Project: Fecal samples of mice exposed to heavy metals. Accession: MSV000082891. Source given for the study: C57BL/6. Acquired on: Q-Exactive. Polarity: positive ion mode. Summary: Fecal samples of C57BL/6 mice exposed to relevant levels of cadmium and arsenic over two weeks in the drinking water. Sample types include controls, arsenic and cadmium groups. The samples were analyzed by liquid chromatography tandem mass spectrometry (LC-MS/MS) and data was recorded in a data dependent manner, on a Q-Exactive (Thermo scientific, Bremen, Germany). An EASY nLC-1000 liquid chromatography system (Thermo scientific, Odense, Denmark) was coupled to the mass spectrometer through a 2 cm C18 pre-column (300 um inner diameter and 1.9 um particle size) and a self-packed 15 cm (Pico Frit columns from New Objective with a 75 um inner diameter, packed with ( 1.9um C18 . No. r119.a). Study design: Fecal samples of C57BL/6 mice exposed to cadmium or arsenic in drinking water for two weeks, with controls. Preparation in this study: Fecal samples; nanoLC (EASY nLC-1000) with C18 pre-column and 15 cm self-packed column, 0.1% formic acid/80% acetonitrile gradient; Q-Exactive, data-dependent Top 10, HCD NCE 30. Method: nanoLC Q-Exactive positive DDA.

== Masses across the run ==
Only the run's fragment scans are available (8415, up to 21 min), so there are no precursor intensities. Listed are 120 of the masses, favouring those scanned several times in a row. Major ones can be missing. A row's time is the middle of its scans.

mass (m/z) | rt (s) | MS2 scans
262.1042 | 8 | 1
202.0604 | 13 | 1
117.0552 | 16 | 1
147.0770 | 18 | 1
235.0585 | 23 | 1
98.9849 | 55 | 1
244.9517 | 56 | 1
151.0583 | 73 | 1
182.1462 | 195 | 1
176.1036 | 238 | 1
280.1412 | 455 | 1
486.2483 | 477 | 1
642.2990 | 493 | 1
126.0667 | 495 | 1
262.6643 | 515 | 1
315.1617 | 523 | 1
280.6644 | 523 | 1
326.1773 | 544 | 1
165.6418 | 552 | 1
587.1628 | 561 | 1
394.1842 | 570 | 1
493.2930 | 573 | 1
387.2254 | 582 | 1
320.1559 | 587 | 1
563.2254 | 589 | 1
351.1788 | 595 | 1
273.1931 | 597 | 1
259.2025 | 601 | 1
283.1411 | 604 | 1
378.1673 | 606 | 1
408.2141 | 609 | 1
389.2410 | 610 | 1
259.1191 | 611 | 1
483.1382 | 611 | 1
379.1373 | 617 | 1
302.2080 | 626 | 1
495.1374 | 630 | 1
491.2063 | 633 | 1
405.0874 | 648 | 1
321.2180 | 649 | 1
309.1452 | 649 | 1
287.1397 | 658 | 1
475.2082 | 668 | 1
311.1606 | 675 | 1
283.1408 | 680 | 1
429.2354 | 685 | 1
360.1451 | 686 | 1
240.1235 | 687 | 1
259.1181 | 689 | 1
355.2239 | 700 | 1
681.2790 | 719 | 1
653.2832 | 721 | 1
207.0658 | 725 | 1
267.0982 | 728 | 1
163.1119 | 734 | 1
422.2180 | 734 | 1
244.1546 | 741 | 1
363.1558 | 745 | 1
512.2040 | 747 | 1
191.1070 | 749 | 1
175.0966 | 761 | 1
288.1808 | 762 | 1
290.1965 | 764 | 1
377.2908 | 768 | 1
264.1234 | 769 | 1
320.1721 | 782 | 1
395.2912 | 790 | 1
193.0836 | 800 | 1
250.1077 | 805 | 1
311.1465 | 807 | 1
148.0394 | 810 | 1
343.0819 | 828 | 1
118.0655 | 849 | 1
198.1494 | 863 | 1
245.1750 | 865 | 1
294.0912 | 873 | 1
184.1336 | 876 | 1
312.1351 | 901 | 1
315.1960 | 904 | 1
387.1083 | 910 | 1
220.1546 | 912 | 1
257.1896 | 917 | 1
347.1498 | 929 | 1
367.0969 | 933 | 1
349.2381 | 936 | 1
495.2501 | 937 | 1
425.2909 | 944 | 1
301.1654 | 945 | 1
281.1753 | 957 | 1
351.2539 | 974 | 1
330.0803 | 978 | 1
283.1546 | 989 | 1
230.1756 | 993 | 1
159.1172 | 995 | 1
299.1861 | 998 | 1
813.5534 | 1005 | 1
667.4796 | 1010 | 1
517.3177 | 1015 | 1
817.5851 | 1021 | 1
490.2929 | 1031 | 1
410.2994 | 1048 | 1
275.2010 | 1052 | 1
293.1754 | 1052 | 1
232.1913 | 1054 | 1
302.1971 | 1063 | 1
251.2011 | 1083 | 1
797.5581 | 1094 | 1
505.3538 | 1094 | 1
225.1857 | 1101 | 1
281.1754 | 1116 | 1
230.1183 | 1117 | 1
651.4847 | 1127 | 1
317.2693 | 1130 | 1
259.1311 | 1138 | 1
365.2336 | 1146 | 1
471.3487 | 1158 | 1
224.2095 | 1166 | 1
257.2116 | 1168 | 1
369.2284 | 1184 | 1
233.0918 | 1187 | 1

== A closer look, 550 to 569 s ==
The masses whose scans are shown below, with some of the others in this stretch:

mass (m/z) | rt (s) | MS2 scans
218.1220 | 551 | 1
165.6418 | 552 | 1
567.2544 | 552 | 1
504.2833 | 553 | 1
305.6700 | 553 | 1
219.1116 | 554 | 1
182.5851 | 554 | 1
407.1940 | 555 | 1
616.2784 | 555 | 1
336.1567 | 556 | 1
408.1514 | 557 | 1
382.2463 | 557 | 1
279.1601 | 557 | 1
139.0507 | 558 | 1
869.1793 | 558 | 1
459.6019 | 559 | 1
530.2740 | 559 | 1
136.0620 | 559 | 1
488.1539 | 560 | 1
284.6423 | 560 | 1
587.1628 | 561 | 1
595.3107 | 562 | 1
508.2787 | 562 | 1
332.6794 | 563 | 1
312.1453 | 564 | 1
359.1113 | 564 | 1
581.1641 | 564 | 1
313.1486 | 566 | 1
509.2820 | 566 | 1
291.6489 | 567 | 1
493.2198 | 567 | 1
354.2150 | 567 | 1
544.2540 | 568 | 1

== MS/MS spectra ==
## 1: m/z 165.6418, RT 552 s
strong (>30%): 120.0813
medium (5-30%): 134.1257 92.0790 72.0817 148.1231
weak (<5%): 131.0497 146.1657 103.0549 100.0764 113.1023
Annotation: No formula scored well. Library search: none.

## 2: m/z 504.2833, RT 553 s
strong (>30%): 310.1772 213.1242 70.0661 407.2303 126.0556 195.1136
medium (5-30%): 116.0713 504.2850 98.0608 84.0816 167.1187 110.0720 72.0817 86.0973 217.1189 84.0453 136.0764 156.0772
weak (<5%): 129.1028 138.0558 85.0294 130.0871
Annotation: [M+H]+ of C25H37N5O6; a weak lead is O=C(O)C1CCCN1C(=O)C1CCCN1C(=O)C1CCCN1C(=O)C1CCCN1C(=O)C1CCCN1 or something close to it.
Annotated peaks: 504.2850 = C25H38N5O6+ precursor | 407.2303 = C20H31N4O5+ | 310.1772 = C15H24N3O4+ | 217.1189 = C9H17N2O4+ | 213.1242 = C10H17N2O3+ | 195.1136 = C10H15N2O2+ | 167.1187 = C9H15N2O+ | 156.0772 = C6H10N3O2+ | 138.0558 = C7H8NO2+ | 136.0764 = C8H10NO+ | 129.1028 = C6H13N2O+ | 126.0556 = C6H8NO2+ | 116.0713 = C5H10NO2+ | 110.0720 = C5H8N3+ | 98.0608 = C5H8NO+ | 86.0973 = C5H12N+ | 84.0816 = C5H10N+ | 84.0453 = C4H6NO+ | 72.0817 = C4H10N+ | 70.0661 = C4H8N+
Structure candidates for C25H37N5O6 [M+H]+, most likely first: O=C(O)C1CCCN1C(=O)C1CCCN1C(=O)C1CCCN1C(=O)C1CCCN1C(=O)C1CCCN1, p=45% | not listed, p=55%

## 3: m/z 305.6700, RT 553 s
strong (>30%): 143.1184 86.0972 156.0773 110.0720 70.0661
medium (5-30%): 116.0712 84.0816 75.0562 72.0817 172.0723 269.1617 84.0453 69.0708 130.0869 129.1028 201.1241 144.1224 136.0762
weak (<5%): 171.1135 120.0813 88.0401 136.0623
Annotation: Small ions: 86.0972 C5H12N+, 84.0816 C5H10N+, 84.0453 C4H6NO+, 75.0562 C2H7N2O+, 72.0817 C4H10N+, 70.0661 C4H8N+, 69.0708 C5H9+. No formula scored well. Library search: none.

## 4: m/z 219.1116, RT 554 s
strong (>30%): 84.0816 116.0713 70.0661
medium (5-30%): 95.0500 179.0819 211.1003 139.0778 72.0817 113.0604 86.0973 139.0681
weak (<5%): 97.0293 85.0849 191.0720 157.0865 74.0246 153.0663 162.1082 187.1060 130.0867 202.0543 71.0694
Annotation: Small ions: 116.0713 C5H10NO2+, 113.0604 C6H9O2+, 95.0500 C6H7O+, 86.0973 C5H12N+, 84.0816 C5H10N+, 72.0817 C4H10N+, 70.0661 C4H8N+. No formula scored well. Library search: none.

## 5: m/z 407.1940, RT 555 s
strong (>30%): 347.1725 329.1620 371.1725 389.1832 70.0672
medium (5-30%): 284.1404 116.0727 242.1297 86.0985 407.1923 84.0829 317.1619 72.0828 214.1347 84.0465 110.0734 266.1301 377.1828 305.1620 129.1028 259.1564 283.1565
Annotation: Tentative composition C19H27N4O6+.
Annotated peaks: 407.1923 = C19H27N4O6+ precursor | 389.1832 = C19H25N4O5+ | 377.1828 = C18H25N4O5+ | 371.1725 = C19H23N4O4+ | 347.1725 = C17H23N4O4+ | 329.1620 = C17H21N4O3+ | 317.1619 = C16H21N4O3+ | 305.1620 = C15H21N4O3+ | 284.1404 = C16H18N3O2+ | 266.1301 = C16H16N3O+ | 242.1297 = C14H16N3O+ | 214.1347 = C13H16N3+ | 129.1028 = C6H13N2O+

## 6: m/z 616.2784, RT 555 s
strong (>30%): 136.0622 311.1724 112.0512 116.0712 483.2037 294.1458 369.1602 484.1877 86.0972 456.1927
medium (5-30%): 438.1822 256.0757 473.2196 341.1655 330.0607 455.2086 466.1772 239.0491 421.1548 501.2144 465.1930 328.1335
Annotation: Small ions: 116.0712 C5H10NO2+, 112.0512 C4H6N3O+, 86.0972 C5H12N+. Candidate ion formulas, none certain: C33H38N5O7+ 0.24. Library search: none.

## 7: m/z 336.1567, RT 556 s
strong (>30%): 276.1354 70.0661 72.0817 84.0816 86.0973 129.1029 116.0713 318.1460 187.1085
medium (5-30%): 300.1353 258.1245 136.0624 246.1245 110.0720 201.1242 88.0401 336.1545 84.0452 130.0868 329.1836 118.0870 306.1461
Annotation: C16H22N3O5+; most likely C16H21N3O5 as [M+H]+. No structure assigned. A better scan would help confirm this.
Annotated peaks: 336.1545 = C16H22N3O5+ precursor | 318.1460 = C16H20N3O4+ | 306.1461 = C15H20N3O4+ | 300.1353 = C16H18N3O3+ | 276.1354 = C14H18N3O3+ | 258.1245 = C14H16N3O2+ | 246.1245 = C13H16N3O2+ | 201.1242 = C9H17N2O3+ | 187.1085 = C8H15N2O3+ | 130.0868 = C6H12NO2+ | 129.1029 = C6H13N2O+ | 118.0870 = C5H12NO2+ | 116.0713 = C5H10NO2+ | 110.0720 = C5H8N3+ | 88.0401 = C3H6NO2+ | 86.0973 = C5H12N+ | 84.0816 = C5H10N+ | 84.0452 = C4H6NO+ | 72.0817 = C4H10N+ | 70.0661 = C4H8N+

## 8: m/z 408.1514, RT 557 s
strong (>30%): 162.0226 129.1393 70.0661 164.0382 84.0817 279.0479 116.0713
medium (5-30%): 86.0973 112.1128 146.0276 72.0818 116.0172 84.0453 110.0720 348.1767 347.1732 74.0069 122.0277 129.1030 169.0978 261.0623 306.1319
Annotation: Precursor loses C12H20O10 to 84.0453. Small ions: 129.1393 C7H17N2+, 129.1030 C6H13N2O+, 116.0713 C5H10NO2+, 112.1128 C7H14N+, 110.0720 C5H8N3+, 86.0973 C5H12N+, 84.0817 C5H10N+, 84.0453 C4H6NO+, 72.0818 C4H10N+, 70.0661 C4H8N+. No formula scored well. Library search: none.

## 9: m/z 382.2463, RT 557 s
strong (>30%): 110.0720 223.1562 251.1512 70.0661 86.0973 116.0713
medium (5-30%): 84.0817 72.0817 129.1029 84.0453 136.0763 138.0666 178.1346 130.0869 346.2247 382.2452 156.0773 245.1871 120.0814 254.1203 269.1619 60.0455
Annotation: [M+H]+ of C18H31N5O4; a weak lead is CCC(C)C(NC(=O)C(Cc1cnc[nH]1)NC(=O)C(N)CC(C)C)C(=O)O or something close to it.
Annotated peaks: 382.2452 = C18H32N5O4+ precursor | 346.2247 = C18H28N5O2+ | 269.1619 = C12H21N4O3+ | 251.1512 = C12H19N4O2+ | 245.1871 = C12H25N2O3+ | 223.1562 = C11H19N4O+ | 178.1346 = C10H16N3+ | 156.0773 = C6H10N3O2+ | 138.0666 = C6H8N3O+ | 136.0763 = C8H10NO+ | 130.0869 = C6H12NO2+ | 129.1029 = C6H13N2O+ | 120.0814 = C8H10N+ | 116.0713 = C5H10NO2+ | 110.0720 = C5H8N3+ | 86.0973 = C5H12N+ | 84.0817 = C5H10N+ | 84.0453 = C4H6NO+ | 72.0817 = C4H10N+ | 70.0661 = C4H8N+ | 60.0455 = C2H6NO+

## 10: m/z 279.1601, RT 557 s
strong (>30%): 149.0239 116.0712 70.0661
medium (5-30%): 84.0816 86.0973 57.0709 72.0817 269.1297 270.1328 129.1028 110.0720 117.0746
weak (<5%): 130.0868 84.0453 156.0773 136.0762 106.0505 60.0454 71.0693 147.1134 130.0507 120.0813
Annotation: Small ions: 129.1028 C6H13N2O+, 116.0712 C5H10NO2+, 110.0720 C5H8N3+, 86.0973 C5H12N+, 84.0816 C5H10N+, 72.0817 C4H10N+, 70.0661 C4H8N+. No formula scored well. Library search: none.

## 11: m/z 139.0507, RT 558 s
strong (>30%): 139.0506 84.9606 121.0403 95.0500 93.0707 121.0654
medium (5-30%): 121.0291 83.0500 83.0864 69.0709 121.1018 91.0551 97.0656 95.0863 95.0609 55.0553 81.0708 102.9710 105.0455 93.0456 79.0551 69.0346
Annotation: C6H7N2O2+; most likely C6H6N2O2 as [M+H]+. No structure assigned. Much of the strong signal is not assigned to this ion.

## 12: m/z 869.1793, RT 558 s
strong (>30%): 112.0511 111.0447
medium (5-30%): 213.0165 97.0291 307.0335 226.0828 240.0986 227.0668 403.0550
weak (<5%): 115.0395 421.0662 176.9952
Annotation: Small ions: 112.0511 C4H6N3O+, 111.0447 C6H7O2+, 97.0291 C5H5O2+. No formula scored well. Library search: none.

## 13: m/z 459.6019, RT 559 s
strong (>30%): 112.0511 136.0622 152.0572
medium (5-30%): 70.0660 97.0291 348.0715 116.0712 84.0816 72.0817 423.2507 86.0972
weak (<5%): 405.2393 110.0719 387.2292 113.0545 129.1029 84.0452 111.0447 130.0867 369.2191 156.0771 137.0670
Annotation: Small ions: 136.0622 C5H6N5+, 116.0712 C5H10NO2+, 112.0511 C4H6N3O+, 97.0291 C5H5O2+, 86.0972 C5H12N+, 84.0816 C5H10N+, 72.0817 C4H10N+, 70.0660 C4H8N+. No formula scored well. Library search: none.

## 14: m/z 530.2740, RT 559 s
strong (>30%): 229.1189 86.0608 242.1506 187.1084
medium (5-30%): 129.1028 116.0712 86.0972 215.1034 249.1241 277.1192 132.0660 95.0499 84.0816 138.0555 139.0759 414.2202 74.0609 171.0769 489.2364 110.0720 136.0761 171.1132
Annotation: Small ions: 171.0769 C7H11N2O3+, 138.0555 C7H8NO2+, 132.0660 C5H10NO3+, 129.1028 C6H13N2O+, 116.0712 C5H10NO2+, 110.0720 C5H8N3+, 95.0499 C6H7O+, 86.0972 C5H12N+, 86.0608 C4H8NO+, 84.0816 C5H10N+, 74.0609 C3H8NO+. No formula scored well. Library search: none.

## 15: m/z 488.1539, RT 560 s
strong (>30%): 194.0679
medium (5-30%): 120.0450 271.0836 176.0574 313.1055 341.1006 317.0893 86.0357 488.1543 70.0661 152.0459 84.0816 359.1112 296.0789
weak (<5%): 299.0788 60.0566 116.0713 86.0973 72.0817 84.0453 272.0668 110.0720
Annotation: Tentative composition C20H22N7O8+.
Annotated peaks: 488.1543 = C20H22N7O8+ precursor | 359.1112 = C15H15N6O5+ | 317.0893 = C14H13N4O5+ | 176.0574 = C7H6N5O+ | 152.0459 = C6H6N3O2+ | 120.0450 = C7H6NO+ | 116.0713 = C5H10NO2+ | 84.0816 = C5H10N+ | 70.0661 = C4H8N+

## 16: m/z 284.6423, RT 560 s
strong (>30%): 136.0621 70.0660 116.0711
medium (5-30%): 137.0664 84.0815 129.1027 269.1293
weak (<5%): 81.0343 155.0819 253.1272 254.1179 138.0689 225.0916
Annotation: Small ions: 84.0815 C5H10N+, 70.0660 C4H8N+. No formula scored well. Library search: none.

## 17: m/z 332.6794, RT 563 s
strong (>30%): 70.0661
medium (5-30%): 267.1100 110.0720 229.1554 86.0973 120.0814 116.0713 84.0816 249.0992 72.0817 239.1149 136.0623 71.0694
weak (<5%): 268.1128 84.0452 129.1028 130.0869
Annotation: Small ions: 120.0814 C8H10N+, 116.0713 C5H10NO2+, 110.0720 C5H8N3+, 86.0973 C5H12N+, 84.0816 C5H10N+, 72.0817 C4H10N+, 70.0661 C4H8N+. No formula scored well. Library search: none.

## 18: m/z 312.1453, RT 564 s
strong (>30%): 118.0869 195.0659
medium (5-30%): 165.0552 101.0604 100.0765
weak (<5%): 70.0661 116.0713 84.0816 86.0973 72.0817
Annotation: Tentative composition C15H22NO6+.
Annotated peaks: 195.0659 = C10H11O4+ | 165.0552 = C9H9O3+ | 118.0869 = C5H12NO2+ | 116.0713 = C5H10NO2+ | 101.0604 = C5H9O2+ | 100.0765 = C5H10NO+ | 84.0816 = C5H10N+ | 70.0661 = C4H8N+

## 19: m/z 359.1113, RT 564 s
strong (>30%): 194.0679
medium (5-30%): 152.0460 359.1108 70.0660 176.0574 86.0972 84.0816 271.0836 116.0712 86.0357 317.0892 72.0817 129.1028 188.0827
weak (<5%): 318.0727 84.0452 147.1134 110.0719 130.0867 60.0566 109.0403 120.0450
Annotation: Tentative composition C15H15N6O5+. Another ion of the same compound would help confirm this.
Annotated peaks: 359.1108 = C15H15N6O5+ precursor | 317.0892 = C14H13N4O5+ | 271.0836 = C13H11N4O3+ | 194.0679 = C7H8N5O2+ | 188.0827 = C10H10N3O+ | 176.0574 = C7H6N5O+ | 152.0460 = C6H6N3O2+ | 116.0712 = C5H10NO2+ | 84.0816 = C5H10N+ | 84.0452 = C4H6NO+ | 70.0660 = C4H8N+

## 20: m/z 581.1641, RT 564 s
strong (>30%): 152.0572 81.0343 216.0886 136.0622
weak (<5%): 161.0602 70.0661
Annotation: C20H26N10O9P+; most likely C20H25N10O9P as [M+H]+. No structure assigned.
Annotated peaks: 136.0622 = C5H6N5+ | 81.0343 = C5H5O+
Structure candidates for C20H25N10O9P [M+H]+, most likely first: Nc1nc2c(ncn2C2CC(O)C(COP(=O)(O)OC3CC(n4cnc5c(N)ncnc54)OC3CO)O2)c(=O)[nH]1, p=25% | Nc1nc2c(ncn2C2CC(O)C(COP(=O)(O)OCC3OC(n4cnc5c(N)ncnc54)CC3O)O2)c(=O)[nH]1, p=20% | Nc1nc2c(ncn2C2CC(OP(=O)(O)OCC3OC(n4cnc5c(N)ncnc54)CC3O)C(CO)O2)c(=O)[nH]1, p=6% | Nc1nc2c(ncn2C2OC(CO)CC2OP(=O)(O)OCC2OC(n3cnc4c(N)ncnc43)CC2O)c(=O)[nH]1, p=4% | not listed, p=45%

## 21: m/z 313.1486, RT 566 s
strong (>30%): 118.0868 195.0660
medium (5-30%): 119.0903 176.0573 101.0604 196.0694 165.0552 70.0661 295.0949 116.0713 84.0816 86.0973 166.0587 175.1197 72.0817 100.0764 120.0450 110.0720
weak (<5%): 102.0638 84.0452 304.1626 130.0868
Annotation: Tentative composition C8H21N6O7+. Possibly formed in the source.
Annotated peaks: 175.1197 = C6H15N4O2+ | 118.0868 = C5H12NO2+ | 116.0713 = C5H10NO2+ | 110.0720 = C5H8N3+ | 100.0764 = C5H10NO+ | 86.0973 = C5H12N+ | 84.0816 = C5H10N+ | 72.0817 = C4H10N+ | 70.0661 = C4H8N+

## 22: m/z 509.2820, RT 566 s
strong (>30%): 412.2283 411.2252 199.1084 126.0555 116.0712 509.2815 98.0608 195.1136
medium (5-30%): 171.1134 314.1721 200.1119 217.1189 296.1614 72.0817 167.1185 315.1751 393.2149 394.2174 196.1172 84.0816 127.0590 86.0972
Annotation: C24H38N5O7+; most likely C24H37N5O7 as [M+H]+. No structure assigned. What was isolated is the M+1 isotope of that ion.

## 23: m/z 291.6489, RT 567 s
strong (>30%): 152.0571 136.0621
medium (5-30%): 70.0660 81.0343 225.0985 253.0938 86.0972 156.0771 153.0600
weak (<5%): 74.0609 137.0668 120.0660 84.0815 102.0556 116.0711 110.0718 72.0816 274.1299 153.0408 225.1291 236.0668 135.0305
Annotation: Small ions: 86.0972 C5H12N+, 81.0343 C5H5O+, 70.0660 C4H8N+. No formula scored well. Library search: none.

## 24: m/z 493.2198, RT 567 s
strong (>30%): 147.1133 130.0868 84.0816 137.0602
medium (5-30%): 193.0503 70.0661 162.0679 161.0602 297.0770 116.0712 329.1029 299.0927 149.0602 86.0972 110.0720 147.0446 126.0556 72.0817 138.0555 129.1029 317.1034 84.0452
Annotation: Small ions: 147.1133 C6H15N2O2+, 138.0555 C7H8NO2+, 130.0868 C6H12NO2+, 129.1029 C6H13N2O+, 126.0556 C6H8NO2+, 116.0712 C5H10NO2+, 110.0720 C5H8N3+, 86.0972 C5H12N+, 84.0816 C5H10N+, 84.0452 C4H6NO+, 72.0817 C4H10N+, 70.0661 C4H8N+. Candidate ion formulas, none certain: C24H33N2O9+ 0.38. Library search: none.

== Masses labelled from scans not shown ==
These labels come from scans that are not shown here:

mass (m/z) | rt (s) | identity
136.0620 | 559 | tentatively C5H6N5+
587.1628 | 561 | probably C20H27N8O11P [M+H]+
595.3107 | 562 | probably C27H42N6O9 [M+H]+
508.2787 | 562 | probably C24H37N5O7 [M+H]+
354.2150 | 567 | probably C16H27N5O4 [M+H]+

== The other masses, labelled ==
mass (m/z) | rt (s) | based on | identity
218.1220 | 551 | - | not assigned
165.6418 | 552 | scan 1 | not assigned
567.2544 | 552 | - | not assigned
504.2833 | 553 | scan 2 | tentatively O=C(O)C1CCCN1C(=O)C1CCCN1C(=O)C1CCCN1C(=O)C1CCCN1C(=O)C1CCCN1 or an isomer, C25H37N5O6 [M+H]+
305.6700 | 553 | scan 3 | not assigned
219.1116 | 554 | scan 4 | not assigned
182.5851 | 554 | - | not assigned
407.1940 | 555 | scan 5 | tentatively C19H27N4O6+
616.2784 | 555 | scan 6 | not assigned
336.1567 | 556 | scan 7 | probably C16H21N3O5 [M+H]+
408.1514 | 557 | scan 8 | not assigned
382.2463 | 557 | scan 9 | tentatively CCC(C)C(NC(=O)C(Cc1cnc[nH]1)NC(=O)C(N)CC(C)C)C(=O)O or an isomer, C18H31N5O4 [M+H]+
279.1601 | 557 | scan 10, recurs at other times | not assigned (perhaps background, or a peak's tail)
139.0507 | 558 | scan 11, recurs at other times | probably C6H6N2O2 [M+H]+ (the spectrum may be mixed) (perhaps background, or a peak's tail)
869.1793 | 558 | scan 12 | not assigned
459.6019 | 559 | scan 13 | not assigned
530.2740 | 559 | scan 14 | not assigned
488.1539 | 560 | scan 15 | tentatively C20H22N7O8+
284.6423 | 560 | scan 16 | not assigned
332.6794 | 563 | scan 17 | not assigned
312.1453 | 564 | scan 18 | tentatively C15H22NO6+
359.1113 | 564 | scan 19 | tentatively C15H15N6O5+
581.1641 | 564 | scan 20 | probably C20H25N10O9P [M+H]+
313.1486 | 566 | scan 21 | tentatively C8H21N6O7+
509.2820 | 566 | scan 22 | perhaps an isotope peak of C24H38N5O7+
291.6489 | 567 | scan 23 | not assigned
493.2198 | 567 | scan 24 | not assigned
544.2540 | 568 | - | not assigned